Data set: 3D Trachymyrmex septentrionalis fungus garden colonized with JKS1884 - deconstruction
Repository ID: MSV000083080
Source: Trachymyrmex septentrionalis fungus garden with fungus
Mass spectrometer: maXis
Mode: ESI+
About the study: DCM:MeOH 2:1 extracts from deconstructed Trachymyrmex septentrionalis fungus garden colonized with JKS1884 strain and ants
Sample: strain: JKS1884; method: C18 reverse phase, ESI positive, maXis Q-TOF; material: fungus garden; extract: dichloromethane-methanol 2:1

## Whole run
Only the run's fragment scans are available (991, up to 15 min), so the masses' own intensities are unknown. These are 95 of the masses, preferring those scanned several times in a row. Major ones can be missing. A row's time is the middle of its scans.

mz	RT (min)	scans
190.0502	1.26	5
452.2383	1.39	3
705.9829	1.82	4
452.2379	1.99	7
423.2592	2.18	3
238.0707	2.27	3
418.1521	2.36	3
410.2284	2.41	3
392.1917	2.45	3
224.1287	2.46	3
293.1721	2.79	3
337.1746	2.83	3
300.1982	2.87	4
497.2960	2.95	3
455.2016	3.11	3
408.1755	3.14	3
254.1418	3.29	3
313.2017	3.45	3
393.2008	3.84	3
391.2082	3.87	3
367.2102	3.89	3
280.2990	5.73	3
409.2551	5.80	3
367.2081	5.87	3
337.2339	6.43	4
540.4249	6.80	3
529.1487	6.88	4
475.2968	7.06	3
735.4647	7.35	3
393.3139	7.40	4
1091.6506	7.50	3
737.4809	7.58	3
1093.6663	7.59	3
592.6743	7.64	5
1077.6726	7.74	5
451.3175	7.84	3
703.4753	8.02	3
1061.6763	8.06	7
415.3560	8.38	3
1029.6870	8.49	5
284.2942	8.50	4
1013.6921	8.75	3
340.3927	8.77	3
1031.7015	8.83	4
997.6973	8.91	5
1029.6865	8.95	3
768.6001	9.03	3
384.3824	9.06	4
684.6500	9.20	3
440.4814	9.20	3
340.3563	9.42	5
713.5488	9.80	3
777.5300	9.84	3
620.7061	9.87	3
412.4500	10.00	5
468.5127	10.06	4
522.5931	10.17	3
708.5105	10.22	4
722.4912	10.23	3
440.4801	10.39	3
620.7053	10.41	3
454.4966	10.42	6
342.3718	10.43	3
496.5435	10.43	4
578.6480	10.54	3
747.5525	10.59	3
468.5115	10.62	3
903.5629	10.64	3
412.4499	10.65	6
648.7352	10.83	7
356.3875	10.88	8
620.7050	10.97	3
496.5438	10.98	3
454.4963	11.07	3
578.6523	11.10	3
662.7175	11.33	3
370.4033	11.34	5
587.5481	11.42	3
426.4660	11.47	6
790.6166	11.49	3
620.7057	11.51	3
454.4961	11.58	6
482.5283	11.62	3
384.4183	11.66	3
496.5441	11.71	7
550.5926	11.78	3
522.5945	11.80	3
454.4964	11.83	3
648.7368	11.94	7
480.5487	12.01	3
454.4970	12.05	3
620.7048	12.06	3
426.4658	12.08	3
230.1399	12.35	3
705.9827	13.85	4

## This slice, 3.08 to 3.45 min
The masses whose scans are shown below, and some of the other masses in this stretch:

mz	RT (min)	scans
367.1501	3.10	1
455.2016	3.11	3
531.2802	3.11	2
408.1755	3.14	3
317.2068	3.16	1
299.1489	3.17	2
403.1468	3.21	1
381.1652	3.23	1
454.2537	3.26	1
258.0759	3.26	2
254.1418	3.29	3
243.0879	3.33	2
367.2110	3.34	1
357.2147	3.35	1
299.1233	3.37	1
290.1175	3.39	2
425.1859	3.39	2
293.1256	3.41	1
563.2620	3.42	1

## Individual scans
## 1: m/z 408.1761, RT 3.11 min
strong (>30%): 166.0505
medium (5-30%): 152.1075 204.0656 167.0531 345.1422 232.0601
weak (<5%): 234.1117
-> Best ion formula, uncertain: C19H26N3O7+. Estimated probability 0.60.
Peaks: 152.1075 = C9H14NO+; 166.0505 = C8H8NO3+; 204.0656 = C11H10NO3+; 232.0601 = C12H10NO4+

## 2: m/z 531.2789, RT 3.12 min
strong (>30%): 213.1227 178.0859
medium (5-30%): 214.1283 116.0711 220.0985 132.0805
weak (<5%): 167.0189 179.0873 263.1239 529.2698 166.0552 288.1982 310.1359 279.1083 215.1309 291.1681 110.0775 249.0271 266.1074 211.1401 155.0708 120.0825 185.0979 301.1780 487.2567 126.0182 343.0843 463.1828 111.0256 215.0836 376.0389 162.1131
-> Ion C27H39N4O7+, likely [M+H]+ of C27H38N4O7; structure open. Estimated probability 0.88.
Peaks: 116.0711 = C5H10NO2+; 132.0805 = C9H10N+; 167.0189 = C4H7O7+; 178.0859 = C10H12NO2+; 213.1227 = C10H17N2O3+; 263.1239 = C10H19N2O6+

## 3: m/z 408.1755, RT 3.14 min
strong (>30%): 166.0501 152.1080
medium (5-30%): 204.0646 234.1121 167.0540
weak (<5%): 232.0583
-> Best ion formula, uncertain: C19H26N3O7+. Estimated probability 0.60.
Peaks: 152.1080 = C9H14NO+; 166.0501 = C8H8NO3+; 234.1121 = C13H16NO3+

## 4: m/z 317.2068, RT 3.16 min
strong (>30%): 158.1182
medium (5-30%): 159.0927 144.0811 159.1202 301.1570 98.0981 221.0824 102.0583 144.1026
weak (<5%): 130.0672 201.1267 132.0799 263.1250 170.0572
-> Ion C15H29N2O5+, likely [M+H]+ of C15H28N2O5; structure open. Estimated probability 0.81. Class: Carboxylic acids and derivatives.
Peaks: 144.0811 = C10H10N+; 144.1026 = C7H14NO2+; 158.1182 = C8H16NO2+; 159.0927 = C10H11N2+

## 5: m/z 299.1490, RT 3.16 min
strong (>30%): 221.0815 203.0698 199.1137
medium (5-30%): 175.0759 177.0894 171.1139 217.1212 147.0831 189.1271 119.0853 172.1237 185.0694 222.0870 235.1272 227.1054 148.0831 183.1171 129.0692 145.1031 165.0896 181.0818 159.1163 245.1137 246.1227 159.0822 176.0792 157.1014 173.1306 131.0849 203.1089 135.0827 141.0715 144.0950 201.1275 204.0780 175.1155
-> Mass differences fit C6H12O6 to 119.0853. By mass alone: 159.1163 C12H15+, 131.0849 C10H11+, 119.0853 C9H11+.

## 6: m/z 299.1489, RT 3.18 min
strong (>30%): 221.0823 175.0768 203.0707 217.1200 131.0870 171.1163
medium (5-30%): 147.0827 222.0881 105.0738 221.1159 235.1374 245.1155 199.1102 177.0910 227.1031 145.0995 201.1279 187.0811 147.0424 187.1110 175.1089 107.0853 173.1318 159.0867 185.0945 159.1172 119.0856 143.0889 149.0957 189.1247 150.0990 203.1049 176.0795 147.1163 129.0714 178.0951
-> Best ion formula, uncertain: C15H23O6+. This spectrum alone may not be enough to confirm it.

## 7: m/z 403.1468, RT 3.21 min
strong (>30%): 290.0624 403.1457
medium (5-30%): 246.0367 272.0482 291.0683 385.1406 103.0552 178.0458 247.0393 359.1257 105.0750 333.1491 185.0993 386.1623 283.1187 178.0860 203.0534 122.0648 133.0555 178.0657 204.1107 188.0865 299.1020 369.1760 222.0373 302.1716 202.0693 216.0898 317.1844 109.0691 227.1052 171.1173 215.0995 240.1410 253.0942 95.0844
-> Best ion formula, uncertain: C21H24FN2O3S+. This scan alone may not settle the call. Estimated probability 0.72.
Structure candidates for C21H23FN2O3S [M+H]+, most likely first: O=C(C1Cc2ccccc2CN1S(=O)(=O)c1ccc(F)cc1)N1CCCCC1 (32%); none of these (68%)
Peaks: 178.0860 = C10H12NO2+; 185.0993 = C10H17OS+; 188.0865 = C12H11FN+; 222.0373 = C14H8NS+; 290.0624 = C18H12NOS+; 299.1020 = C17H16FN2S+; 385.1406 = C21H22FN2O2S+ loss of H2O; 403.1457 = C21H24FN2O3S+ (precursor)

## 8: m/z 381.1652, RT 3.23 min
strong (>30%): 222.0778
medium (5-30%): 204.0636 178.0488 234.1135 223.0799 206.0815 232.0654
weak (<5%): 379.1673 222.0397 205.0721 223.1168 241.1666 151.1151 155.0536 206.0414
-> Ion C18H25N2O7+, likely [M+H]+ of C18H24N2O7; structure open. Estimated probability 0.77.
Peaks: 206.0815 = C11H12NO3+; 222.0778 = C11H12NO4+; 234.1135 = C13H16NO3+

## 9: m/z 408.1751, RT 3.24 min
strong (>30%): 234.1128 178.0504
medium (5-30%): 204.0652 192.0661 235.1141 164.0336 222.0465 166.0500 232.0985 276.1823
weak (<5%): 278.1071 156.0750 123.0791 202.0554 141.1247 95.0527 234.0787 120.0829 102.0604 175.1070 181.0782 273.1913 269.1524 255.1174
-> Ion C19H26N3O7+, likely [M+H]+ of C19H25N3O7; structure open. Estimated probability 0.79. Class: Carboxylic acids and derivatives.
Structure candidates for C19H25N3O7 [M+H]+, most likely first: CC(C)CC(C(=O)NC(CCC(N)=O)C(=O)O)N1Cc2c(O)cc(O)cc2C1=O (in silico) (12%); CCC(C)C(C(=O)NC(CCC(N)=O)C(=O)O)N1Cc2c(O)cc(O)cc2C1=O (in silico) (3%); none of these (85%)
Peaks: 164.0336 = C8H6NO3+; 166.0500 = C8H8NO3+; 178.0504 = C9H8NO3+; 192.0661 = C10H10NO3+; 204.0652 = C11H10NO3+; 232.0985 = C13H14NO3+; 234.1128 = C13H16NO3+

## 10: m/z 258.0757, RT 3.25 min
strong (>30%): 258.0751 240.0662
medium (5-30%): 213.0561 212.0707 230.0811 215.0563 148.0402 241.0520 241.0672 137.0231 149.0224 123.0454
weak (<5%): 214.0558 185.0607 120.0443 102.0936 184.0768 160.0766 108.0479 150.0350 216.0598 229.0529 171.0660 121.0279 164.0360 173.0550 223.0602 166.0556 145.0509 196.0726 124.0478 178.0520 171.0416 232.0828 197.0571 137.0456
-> Ion C14H12NO4+, likely [M+H]+ of C14H11NO4; structure open. Estimated probability 0.95.
Structure candidates for C14H11NO4 [M+H]+, most likely first: Clitocybin A, O=C1c2cc(O)cc(O)c2CN1c1ccc(O)cc1 (14%); none of these (86%)
Peaks: 120.0443 = C7H6NO+; 121.0279 = C7H5O2+; 137.0231 = C7H5O3+; 148.0402 = C8H6NO2+; 160.0766 = C10H10NO+ loss of C4H2O3; 184.0768 = C12H10NO+ loss of C2H2O3; 185.0607 = C12H9O2+ loss of C2H3NO2; 212.0707 = C13H10NO2+ loss of CH2O2; 213.0561 = C13H9O3+ loss of CH3NO; 230.0811 = C13H12NO3+ loss of CO; 240.0662 = C14H10NO3+ loss of H2O; 258.0751 = C14H12NO4+ (precursor)

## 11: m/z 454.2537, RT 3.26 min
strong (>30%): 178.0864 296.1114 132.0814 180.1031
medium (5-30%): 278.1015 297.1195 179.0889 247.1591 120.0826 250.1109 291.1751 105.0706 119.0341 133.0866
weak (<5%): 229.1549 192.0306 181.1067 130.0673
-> By mass alone: 132.0814 C9H10N+, 105.0706 C8H9+.

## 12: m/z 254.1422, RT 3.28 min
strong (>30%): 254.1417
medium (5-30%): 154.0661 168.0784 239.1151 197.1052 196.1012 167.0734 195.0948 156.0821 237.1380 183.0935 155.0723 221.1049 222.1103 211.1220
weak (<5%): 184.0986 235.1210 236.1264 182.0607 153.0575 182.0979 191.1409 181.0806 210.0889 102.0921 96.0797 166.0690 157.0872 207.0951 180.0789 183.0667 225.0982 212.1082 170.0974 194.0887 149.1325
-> By mass alone: 149.1325 C11H17+, 102.0921 C5H12NO+.

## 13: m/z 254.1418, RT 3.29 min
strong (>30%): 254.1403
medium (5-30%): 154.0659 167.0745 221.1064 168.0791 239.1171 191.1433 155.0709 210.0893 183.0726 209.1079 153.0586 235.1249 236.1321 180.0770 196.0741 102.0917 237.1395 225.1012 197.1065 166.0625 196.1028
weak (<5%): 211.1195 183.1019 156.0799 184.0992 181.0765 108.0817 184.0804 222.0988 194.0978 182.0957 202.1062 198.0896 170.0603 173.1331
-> Mass differences fit H2O to 236.1321. By mass alone: 173.1331 C13H17+, 108.0817 C7H10N+, 102.0917 C5H12NO+.

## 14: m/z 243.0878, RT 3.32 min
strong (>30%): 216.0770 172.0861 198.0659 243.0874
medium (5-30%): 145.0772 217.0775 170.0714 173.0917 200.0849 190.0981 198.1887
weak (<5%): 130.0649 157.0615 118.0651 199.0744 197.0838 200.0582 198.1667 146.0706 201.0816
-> [M+H]+, C12H10N4O2, Cc1cc2nc3nc(O)nc(O)c3nc2cc1C, lumichrome [level 2].
Peaks: 118.0651 = C8H8N+; 130.0649 = C9H8N+; 145.0772 = C9H9N2+ loss of C3H2N2O2; 170.0714 = C10H8N3+ loss of C2H3NO2; 198.0659 = C11H8N3O+ loss of CH3NO; 216.0770 = C11H10N3O2+ loss of HCN; 243.0874 = C12H11N4O2+ (precursor)

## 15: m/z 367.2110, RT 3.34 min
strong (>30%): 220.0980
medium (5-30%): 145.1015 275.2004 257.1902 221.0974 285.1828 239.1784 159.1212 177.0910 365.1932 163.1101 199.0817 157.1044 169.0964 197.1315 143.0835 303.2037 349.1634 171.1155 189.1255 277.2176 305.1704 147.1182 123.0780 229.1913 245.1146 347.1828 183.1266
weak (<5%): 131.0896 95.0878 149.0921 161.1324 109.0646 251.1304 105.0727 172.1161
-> Ion C20H31O6+, likely [M+H]+ of C20H30O6; structure open. Much of the strong signal is not assigned to this ion.

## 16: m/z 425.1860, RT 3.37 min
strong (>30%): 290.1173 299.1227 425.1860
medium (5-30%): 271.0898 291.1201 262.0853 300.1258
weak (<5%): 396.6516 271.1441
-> Ranked ion formulas (unconfirmed): C24H26FN2O4+ 0.20.

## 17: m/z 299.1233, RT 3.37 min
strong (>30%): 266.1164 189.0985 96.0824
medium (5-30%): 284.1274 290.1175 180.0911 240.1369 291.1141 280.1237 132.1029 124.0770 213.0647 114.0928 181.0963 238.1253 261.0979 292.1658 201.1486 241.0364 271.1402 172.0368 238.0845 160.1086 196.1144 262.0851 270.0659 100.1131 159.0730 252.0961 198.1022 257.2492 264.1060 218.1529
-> By mass alone: 132.1029 C6H14NO2+, 100.1131 C6H14N+.

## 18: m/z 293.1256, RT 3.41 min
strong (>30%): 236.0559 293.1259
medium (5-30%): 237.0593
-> Likely Quinolactacin A, CCC(C)C1N=C(O)c2c1n(C)c1ccccc1c2=O (C16H18N2O2, [M+Na]+). Estimated probability 0.74.
Structure candidates for C16H18N2O2 [M+Na]+, most likely first: Quinolactacin A, CCC(C)C1N=C(O)c2c1n(C)c1ccccc1c2=O (74%); Quinolactacin E, CC(C)CC1NC(=O)c2c1n(C)c1ccccc1c2=O (4%); none of these (22%)
Peaks: 236.0559 = C12H9N2NaO2+•; 293.1259 = C16H18N2NaO2+ (precursor)

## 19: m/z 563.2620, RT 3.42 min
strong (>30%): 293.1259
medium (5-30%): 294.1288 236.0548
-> Comes out with scan 18, and together they fit one molecule, C16H18N2O2, as [M+Na]+ there and [2M+Na]+ here. So this ion is probably C32H36N4NaO4+.

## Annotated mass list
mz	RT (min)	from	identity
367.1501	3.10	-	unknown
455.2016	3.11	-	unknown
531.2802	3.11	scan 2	probably C27H38N4O7 [M+H]+
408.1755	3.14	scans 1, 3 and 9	probably C19H25N3O7 [M+H]+
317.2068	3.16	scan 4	probably C15H28N2O5 [M+H]+
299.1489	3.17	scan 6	tentatively C15H23O6+
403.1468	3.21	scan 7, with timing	tentatively C21H24FN2O3S+, though it may just be [M+Na]+ of the molecule that gives 381.1652 (C18H24N2O7)
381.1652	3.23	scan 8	probably C18H24N2O7 [M+H]+
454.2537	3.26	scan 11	unknown
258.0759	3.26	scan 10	probably C14H11NO4 [M+H]+
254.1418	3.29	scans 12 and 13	unknown
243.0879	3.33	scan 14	putatively lumichrome, C12H10N4O2 [M+H]+
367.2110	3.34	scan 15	probably C20H30O6 [M+H]+ (the spectrum may be mixed)
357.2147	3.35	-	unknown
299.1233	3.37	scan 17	unknown
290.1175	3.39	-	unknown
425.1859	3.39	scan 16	unknown
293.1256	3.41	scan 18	likely Quinolactacin A, C16H18N2O2 [M+Na]+
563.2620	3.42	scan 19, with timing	probably [2M+Na]+ of the molecule that gives 293.1256 (likely Quinolactacin A)

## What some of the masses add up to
- At 3.41 min, 2 masses probably come from one molecule, likely Quinolactacin A (C16H18N2O2): 293.1256 [M+Na]+ and 563.2620 [2M+Na]+.